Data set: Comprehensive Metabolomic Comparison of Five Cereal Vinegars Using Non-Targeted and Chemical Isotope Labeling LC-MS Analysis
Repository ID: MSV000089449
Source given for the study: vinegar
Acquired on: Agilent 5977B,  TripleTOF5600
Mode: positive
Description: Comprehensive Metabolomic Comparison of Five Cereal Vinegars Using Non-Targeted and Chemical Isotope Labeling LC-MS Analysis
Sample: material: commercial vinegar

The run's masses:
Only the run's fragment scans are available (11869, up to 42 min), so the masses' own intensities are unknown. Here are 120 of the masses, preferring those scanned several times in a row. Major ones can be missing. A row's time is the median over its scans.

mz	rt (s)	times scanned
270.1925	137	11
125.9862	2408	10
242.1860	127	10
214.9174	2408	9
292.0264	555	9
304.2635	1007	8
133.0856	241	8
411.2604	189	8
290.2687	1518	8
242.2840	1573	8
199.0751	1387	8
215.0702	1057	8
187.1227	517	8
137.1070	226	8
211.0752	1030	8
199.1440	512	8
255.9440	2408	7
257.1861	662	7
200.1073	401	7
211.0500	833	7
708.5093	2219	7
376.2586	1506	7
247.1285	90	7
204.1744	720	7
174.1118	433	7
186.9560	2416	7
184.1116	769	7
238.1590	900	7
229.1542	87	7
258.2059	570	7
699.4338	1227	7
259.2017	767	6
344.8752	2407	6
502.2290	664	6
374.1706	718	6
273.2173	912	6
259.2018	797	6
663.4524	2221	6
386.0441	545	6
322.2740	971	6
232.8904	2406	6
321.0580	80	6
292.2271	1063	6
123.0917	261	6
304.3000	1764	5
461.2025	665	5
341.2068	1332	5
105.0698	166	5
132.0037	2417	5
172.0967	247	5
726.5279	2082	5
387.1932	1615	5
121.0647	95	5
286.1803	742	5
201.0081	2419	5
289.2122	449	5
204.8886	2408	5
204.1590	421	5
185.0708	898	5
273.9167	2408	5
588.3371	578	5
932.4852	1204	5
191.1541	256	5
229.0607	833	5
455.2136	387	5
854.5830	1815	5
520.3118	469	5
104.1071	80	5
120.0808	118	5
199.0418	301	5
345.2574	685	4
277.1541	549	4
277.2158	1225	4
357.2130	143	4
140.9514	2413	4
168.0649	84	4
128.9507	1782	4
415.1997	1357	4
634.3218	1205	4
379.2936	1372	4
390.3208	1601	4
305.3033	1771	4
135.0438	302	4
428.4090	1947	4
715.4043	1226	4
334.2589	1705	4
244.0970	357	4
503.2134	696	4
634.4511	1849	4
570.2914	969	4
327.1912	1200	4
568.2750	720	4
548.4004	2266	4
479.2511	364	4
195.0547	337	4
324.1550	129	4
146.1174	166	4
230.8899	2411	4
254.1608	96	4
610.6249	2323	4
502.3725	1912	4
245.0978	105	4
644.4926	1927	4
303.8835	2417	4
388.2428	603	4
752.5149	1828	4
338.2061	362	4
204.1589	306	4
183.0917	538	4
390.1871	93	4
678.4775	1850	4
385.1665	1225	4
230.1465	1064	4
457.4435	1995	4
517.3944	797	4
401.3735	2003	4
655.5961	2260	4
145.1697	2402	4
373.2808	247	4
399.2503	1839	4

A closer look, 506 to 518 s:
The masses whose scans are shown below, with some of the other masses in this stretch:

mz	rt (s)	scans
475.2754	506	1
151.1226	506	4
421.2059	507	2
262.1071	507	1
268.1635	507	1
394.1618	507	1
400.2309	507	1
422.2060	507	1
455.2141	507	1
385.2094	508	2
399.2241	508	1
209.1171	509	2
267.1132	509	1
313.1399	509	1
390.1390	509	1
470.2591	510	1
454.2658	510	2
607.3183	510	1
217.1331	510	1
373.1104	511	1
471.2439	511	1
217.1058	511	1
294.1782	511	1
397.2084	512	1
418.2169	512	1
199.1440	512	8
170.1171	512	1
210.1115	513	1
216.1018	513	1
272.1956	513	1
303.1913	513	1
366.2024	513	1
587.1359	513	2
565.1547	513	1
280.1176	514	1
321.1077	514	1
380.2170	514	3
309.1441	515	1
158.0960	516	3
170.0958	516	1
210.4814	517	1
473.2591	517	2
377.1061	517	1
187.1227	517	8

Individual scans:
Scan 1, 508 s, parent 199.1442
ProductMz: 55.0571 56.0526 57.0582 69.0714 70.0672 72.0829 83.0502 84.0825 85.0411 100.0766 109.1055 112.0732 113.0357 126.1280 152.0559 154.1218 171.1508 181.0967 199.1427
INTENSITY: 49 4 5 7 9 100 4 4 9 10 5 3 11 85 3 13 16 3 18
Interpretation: Mass differences fit CO to 171.1508. Composition C10H19N2O2+; not identified further. A better scan would help confirm this.

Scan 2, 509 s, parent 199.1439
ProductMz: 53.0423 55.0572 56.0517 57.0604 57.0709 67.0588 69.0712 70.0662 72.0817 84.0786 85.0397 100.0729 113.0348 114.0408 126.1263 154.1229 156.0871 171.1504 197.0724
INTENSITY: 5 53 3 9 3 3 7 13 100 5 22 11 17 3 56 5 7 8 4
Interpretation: C10H19N2O2+; most likely C10H18N2O2 as [M+H]+. No structure assigned. A better scan would help confirm this. (p = 0.80).
Ranked candidates for C10H18N2O2 [M+H]+:
  3,6-Diisopropylpiperazine-2,5-dione, CC(C)C1NC(=O)C(C(C)C)NC1=O 0.46
  something else 0.54

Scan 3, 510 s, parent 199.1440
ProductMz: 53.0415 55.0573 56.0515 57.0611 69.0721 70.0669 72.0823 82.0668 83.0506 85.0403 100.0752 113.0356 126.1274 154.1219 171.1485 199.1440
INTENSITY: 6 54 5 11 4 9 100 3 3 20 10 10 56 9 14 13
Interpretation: Mass differences fit CO to 171.1485. Composition C10H19N2O2+; not identified further. A better scan would help confirm this. Much of the strong signal is not assigned to this ion.

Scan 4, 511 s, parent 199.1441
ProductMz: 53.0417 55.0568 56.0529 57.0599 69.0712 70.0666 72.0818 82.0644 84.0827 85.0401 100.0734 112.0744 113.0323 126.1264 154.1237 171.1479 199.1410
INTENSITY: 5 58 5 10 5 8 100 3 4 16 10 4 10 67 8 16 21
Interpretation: Composition C10H19N2O2+; not identified further. A better scan would help confirm this.

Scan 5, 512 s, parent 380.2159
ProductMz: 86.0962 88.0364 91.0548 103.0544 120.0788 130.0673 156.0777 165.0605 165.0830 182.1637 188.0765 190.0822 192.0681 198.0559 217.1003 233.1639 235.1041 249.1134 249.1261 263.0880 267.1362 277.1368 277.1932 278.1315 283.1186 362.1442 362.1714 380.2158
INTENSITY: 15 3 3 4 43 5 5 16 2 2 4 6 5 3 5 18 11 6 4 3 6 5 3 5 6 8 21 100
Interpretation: Fragments with one fitting formula: 103.0544 C8H7+, 91.0548 C7H7+, 86.0962 C5H12N+. Commonly read as 86.0962 (leucine or isoleucine immonium), though other structures fit.

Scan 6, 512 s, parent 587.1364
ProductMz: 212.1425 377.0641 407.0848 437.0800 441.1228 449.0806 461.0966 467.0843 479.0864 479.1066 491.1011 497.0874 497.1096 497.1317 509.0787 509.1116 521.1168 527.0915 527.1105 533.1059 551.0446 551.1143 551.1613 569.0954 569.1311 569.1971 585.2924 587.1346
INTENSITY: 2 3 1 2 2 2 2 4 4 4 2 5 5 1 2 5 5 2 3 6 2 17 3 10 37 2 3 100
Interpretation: Mass differences fit 2 H2O to 551.1143, 3 H2O to 533.1059. Peaks explained: 569.1311 C26H26NaO13+, 509.1116 C26H21O11+, 491.1011 C26H19O10+, 467.0843 C20H19O13+, 461.0966 C18H21O14+, 377.0641 C19H14NaO7+. [M+Na]+ of C26H28O14; probably Schaftoside, O=c1cc(-c2ccc(O)cc2)oc2c(C3OCC(O)C(O)C3O)c(O)c(C3OC(CO)C(O)C(O)C3O)c(O)c12 or a near isomer. (p = 0.88). Likely class: Flavonoids.
Ranked candidates for C26H28O14 [M+Na]+:
  Schaftoside, O=c1cc(-c2ccc(O)cc2)oc2c(C3OCC(O)C(O)C3O)c(O)c(C3OC(CO)C(O)C(O)C3O)c(O)c12 0.38
  Isoschaftoside, O=c1cc(-c2ccc(O)cc2)oc2c(C3OC(CO)C(O)C(O)C3O)c(O)c(C3OCC(O)C(O)C3O)c(O)c12 0.11
  COc1ccc(-c2cc(=O)c3c(O)c(C4OCC(O)C(O)C4O)c(O)c(C4OCC(O)C(O)C4O)c3o2)cc1O 0.03
  something else 0.48

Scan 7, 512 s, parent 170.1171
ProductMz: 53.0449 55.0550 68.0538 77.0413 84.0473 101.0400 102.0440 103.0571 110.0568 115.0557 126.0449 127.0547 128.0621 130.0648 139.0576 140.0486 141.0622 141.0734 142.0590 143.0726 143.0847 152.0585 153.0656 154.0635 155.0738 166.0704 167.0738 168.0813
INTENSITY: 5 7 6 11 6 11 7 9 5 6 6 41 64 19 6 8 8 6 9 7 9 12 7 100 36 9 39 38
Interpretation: Fragments with one fitting formula: 55.0550 C4H7+.

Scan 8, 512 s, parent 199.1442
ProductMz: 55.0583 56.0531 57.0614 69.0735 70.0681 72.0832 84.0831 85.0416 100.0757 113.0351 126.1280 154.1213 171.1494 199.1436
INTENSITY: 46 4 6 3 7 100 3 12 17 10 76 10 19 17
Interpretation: Mass differences fit CO to 171.1494. Composition C10H19N2O2+; not identified further. A better scan would help confirm this. Much of the strong signal is not assigned to this ion.

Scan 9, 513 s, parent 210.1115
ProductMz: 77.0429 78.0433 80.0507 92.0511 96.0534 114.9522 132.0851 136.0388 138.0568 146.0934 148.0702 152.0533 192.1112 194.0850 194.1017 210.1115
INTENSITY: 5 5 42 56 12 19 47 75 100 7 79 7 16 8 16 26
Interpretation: Fragment formulas: 136.0388 C7H6NO2+, 80.0507 C5H6N+. C11H16NO3+; most likely C11H15NO3 as [M+H]+. No structure assigned. Much of the strong signal is not assigned to this ion.

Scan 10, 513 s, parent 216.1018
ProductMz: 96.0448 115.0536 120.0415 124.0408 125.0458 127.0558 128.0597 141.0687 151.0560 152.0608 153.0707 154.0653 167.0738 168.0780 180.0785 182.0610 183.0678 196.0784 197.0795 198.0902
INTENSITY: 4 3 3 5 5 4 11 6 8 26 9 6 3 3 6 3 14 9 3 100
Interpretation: Fragments: 198.0902 C13H12NO+, 153.0707 C12H9+, 141.0687 C11H9+. C13H14NO2+; most likely C13H13NO2 as [M+H]+. No structure assigned. (p = 1.00)

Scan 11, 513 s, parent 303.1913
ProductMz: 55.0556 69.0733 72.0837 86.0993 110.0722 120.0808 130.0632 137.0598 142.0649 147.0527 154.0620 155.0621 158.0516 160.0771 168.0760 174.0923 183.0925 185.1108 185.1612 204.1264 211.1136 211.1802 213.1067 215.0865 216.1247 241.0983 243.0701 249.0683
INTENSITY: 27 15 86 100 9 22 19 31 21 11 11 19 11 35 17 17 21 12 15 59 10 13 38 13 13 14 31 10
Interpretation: Assigned product ions: 160.0771 C10H10NO+, 142.0649 C10H8N+, 137.0598 C8H9O2+, 120.0808 C8H10N+. Tentative composition C14H27N2O5+. Much of the strong signal is not assigned to this ion.

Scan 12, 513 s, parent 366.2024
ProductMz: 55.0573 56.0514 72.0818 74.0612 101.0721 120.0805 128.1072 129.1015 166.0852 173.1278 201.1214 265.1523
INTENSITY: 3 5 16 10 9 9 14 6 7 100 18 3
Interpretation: Fragments: 173.1278 C8H17N2O2+, 128.1072 C7H14NO+, 74.0612 C3H8NO+, 72.0818 C4H10N+. Tentatively Thr-Val-Phe, CC(C)C(NC(=O)C(N)C(C)O)C(=O)NC(Cc1ccccc1)C(=O)O or a related isomer (C18H27N3O5, [M+H]+). (p = 0.52) Likely class: Polypeptides.

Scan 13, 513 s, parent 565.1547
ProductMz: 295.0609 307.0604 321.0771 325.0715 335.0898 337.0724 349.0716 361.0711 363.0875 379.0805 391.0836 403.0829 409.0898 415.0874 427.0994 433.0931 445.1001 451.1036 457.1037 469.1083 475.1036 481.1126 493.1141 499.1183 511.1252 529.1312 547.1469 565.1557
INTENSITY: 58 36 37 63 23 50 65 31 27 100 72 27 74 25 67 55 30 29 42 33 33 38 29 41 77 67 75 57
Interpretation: Fragments: 547.1469 C26H27O13+, 529.1312 C26H25O12+, 511.1252 C26H23O11+, 427.0994 C22H19O9+. [M+H]+ of Isoschaftoside (C26H28O14); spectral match. O=c1cc(-c2ccc(O)cc2)oc2c(C3OC(CO)C(O)C(O)C3O)c(O)c(C3OCC(O)C(O)C3O)c(O)c12. Compound class: Phenylpropanoids and polyketides > Flavonoids.

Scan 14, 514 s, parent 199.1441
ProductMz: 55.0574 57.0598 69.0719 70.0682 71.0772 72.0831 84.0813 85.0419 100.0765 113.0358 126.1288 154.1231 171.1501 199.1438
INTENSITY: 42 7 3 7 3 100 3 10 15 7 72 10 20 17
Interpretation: Mass differences fit CO to 171.1501, CH3NO to 154.1231. Fragments with one fitting formula: 126.1288 C8H16N+, 100.0765 C5H10NO+.

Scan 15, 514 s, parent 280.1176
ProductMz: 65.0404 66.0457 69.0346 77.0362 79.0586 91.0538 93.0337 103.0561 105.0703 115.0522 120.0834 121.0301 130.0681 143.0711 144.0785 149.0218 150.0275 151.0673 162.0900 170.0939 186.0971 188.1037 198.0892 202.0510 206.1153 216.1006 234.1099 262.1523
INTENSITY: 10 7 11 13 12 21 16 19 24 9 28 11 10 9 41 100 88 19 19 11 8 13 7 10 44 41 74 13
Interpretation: Assigned ions: 216.1006 C13H14NO2+, 202.0510 C11H8NO3+, 105.0703 C8H9+, 93.0337 C6H5O+, 91.0538 C7H7+, 69.0346 C4H5O+. C14H18NO5+; most likely C14H17NO5 as [M+H]+. No structure assigned.

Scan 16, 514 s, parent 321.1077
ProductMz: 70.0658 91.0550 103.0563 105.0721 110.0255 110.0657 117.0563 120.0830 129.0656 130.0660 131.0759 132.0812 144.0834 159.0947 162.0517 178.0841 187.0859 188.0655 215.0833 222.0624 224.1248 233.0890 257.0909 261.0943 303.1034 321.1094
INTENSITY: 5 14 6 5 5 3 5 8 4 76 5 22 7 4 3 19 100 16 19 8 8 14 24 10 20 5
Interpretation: Mass differences fit CH2O2 + H2O to 257.0909. Assigned product ions: 257.0909 C14H13N2O3+, 215.0833 C12H11N2O2+, 187.0859 C11H11N2O+, 132.0812 C9H10N+, 130.0660 C9H8N+, 91.0550 C7H7+. C15H17N2O6+; most likely C15H16N2O6 as [M+H]+. No structure assigned. (p = 0.83)

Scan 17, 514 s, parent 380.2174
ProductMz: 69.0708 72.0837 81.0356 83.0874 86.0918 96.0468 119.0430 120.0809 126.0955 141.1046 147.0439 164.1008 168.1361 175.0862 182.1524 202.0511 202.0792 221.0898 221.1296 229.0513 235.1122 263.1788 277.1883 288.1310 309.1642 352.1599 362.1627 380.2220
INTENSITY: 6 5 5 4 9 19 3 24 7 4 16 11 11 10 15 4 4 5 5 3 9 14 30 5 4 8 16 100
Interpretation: Fragments with one fitting formula: 120.0809 C8H10N+, 69.0708 C5H9+. Commonly read as 120.0809 (phenylalanine immonium), though other structures fit.

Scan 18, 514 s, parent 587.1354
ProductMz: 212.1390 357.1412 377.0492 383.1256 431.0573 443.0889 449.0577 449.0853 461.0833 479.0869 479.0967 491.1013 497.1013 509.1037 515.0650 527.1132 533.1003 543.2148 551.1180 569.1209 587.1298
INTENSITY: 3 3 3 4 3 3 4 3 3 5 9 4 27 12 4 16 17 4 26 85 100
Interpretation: Mass differences fit 2 H2O to 551.1180, C2H4O2 to 527.1132.

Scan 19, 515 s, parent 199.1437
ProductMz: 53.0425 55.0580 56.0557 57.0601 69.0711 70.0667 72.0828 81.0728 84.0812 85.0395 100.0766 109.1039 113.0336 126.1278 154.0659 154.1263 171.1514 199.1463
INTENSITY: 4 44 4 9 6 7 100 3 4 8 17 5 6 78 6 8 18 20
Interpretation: Composition C10H19N2O2+; not identified further. A better scan would help confirm this. Much of the strong signal is not assigned to this ion.

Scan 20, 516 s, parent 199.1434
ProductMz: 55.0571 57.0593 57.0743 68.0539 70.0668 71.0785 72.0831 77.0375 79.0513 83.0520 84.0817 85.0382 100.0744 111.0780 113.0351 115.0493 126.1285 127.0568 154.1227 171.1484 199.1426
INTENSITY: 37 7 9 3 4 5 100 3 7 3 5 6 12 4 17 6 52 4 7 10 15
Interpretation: Tentative composition C10H19N2O2+. A better scan would help confirm this. Much of the strong signal is not assigned to this ion.

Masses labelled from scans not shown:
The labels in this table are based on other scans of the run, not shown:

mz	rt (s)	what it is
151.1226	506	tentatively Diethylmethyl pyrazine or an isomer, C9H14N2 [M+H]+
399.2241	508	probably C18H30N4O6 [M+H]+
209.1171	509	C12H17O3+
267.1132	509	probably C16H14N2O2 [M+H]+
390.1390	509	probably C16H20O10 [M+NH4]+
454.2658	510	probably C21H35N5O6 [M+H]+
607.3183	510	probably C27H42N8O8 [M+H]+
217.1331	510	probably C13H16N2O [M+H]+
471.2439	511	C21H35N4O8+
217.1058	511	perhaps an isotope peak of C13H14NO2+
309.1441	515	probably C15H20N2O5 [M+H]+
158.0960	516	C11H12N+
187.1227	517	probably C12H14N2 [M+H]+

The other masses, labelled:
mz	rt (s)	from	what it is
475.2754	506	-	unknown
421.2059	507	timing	probably [M+Na]+ of the molecule that gives 399.2241 (C18H30N4O6)
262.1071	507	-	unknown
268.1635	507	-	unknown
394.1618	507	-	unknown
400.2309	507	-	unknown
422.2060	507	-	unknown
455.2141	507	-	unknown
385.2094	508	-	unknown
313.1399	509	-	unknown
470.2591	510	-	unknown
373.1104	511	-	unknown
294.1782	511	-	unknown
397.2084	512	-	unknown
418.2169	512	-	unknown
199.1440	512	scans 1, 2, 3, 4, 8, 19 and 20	probably C10H18N2O2 [M+H]+
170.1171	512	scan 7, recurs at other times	unknown (perhaps background, or a peak's tail)
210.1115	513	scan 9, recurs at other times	probably C11H15NO3 [M+H]+ (the spectrum may be mixed) (perhaps background, or a peak's tail)
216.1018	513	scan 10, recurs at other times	probably C13H13NO2 [M+H]+ (perhaps background, or a peak's tail)
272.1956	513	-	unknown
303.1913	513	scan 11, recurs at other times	tentatively C14H27N2O5+ (the spectrum may be mixed) (perhaps background, or a peak's tail)
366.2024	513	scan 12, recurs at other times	tentatively Thr-Val-Phe or an isomer, C18H27N3O5 [M+H]+ (perhaps background, or a peak's tail)
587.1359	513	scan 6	likely Schaftoside or an isomer, C26H28O14 [M+Na]+
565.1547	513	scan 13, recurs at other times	putatively Isoschaftoside, C26H28O14 [M+H]+ (perhaps background, or a peak's tail)
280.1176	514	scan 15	probably C14H17NO5 [M+H]+
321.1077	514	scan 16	probably C15H16N2O6 [M+H]+
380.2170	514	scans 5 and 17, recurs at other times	unknown (perhaps background, or a peak's tail)
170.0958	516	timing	probably [M+H-NH3]+ of the molecule that gives 187.1227 (C12H14N2)
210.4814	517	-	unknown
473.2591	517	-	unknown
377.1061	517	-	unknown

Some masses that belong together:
- At 508 s, 2 masses probably come from one molecule, C18H30N4O6: 399.2241 [M+H]+ and 421.2059 [M+Na]+.
- At 517 s, 2 masses probably come from one molecule, C12H14N2: 187.1227 [M+H]+ and 170.0958 [M+H-NH3]+.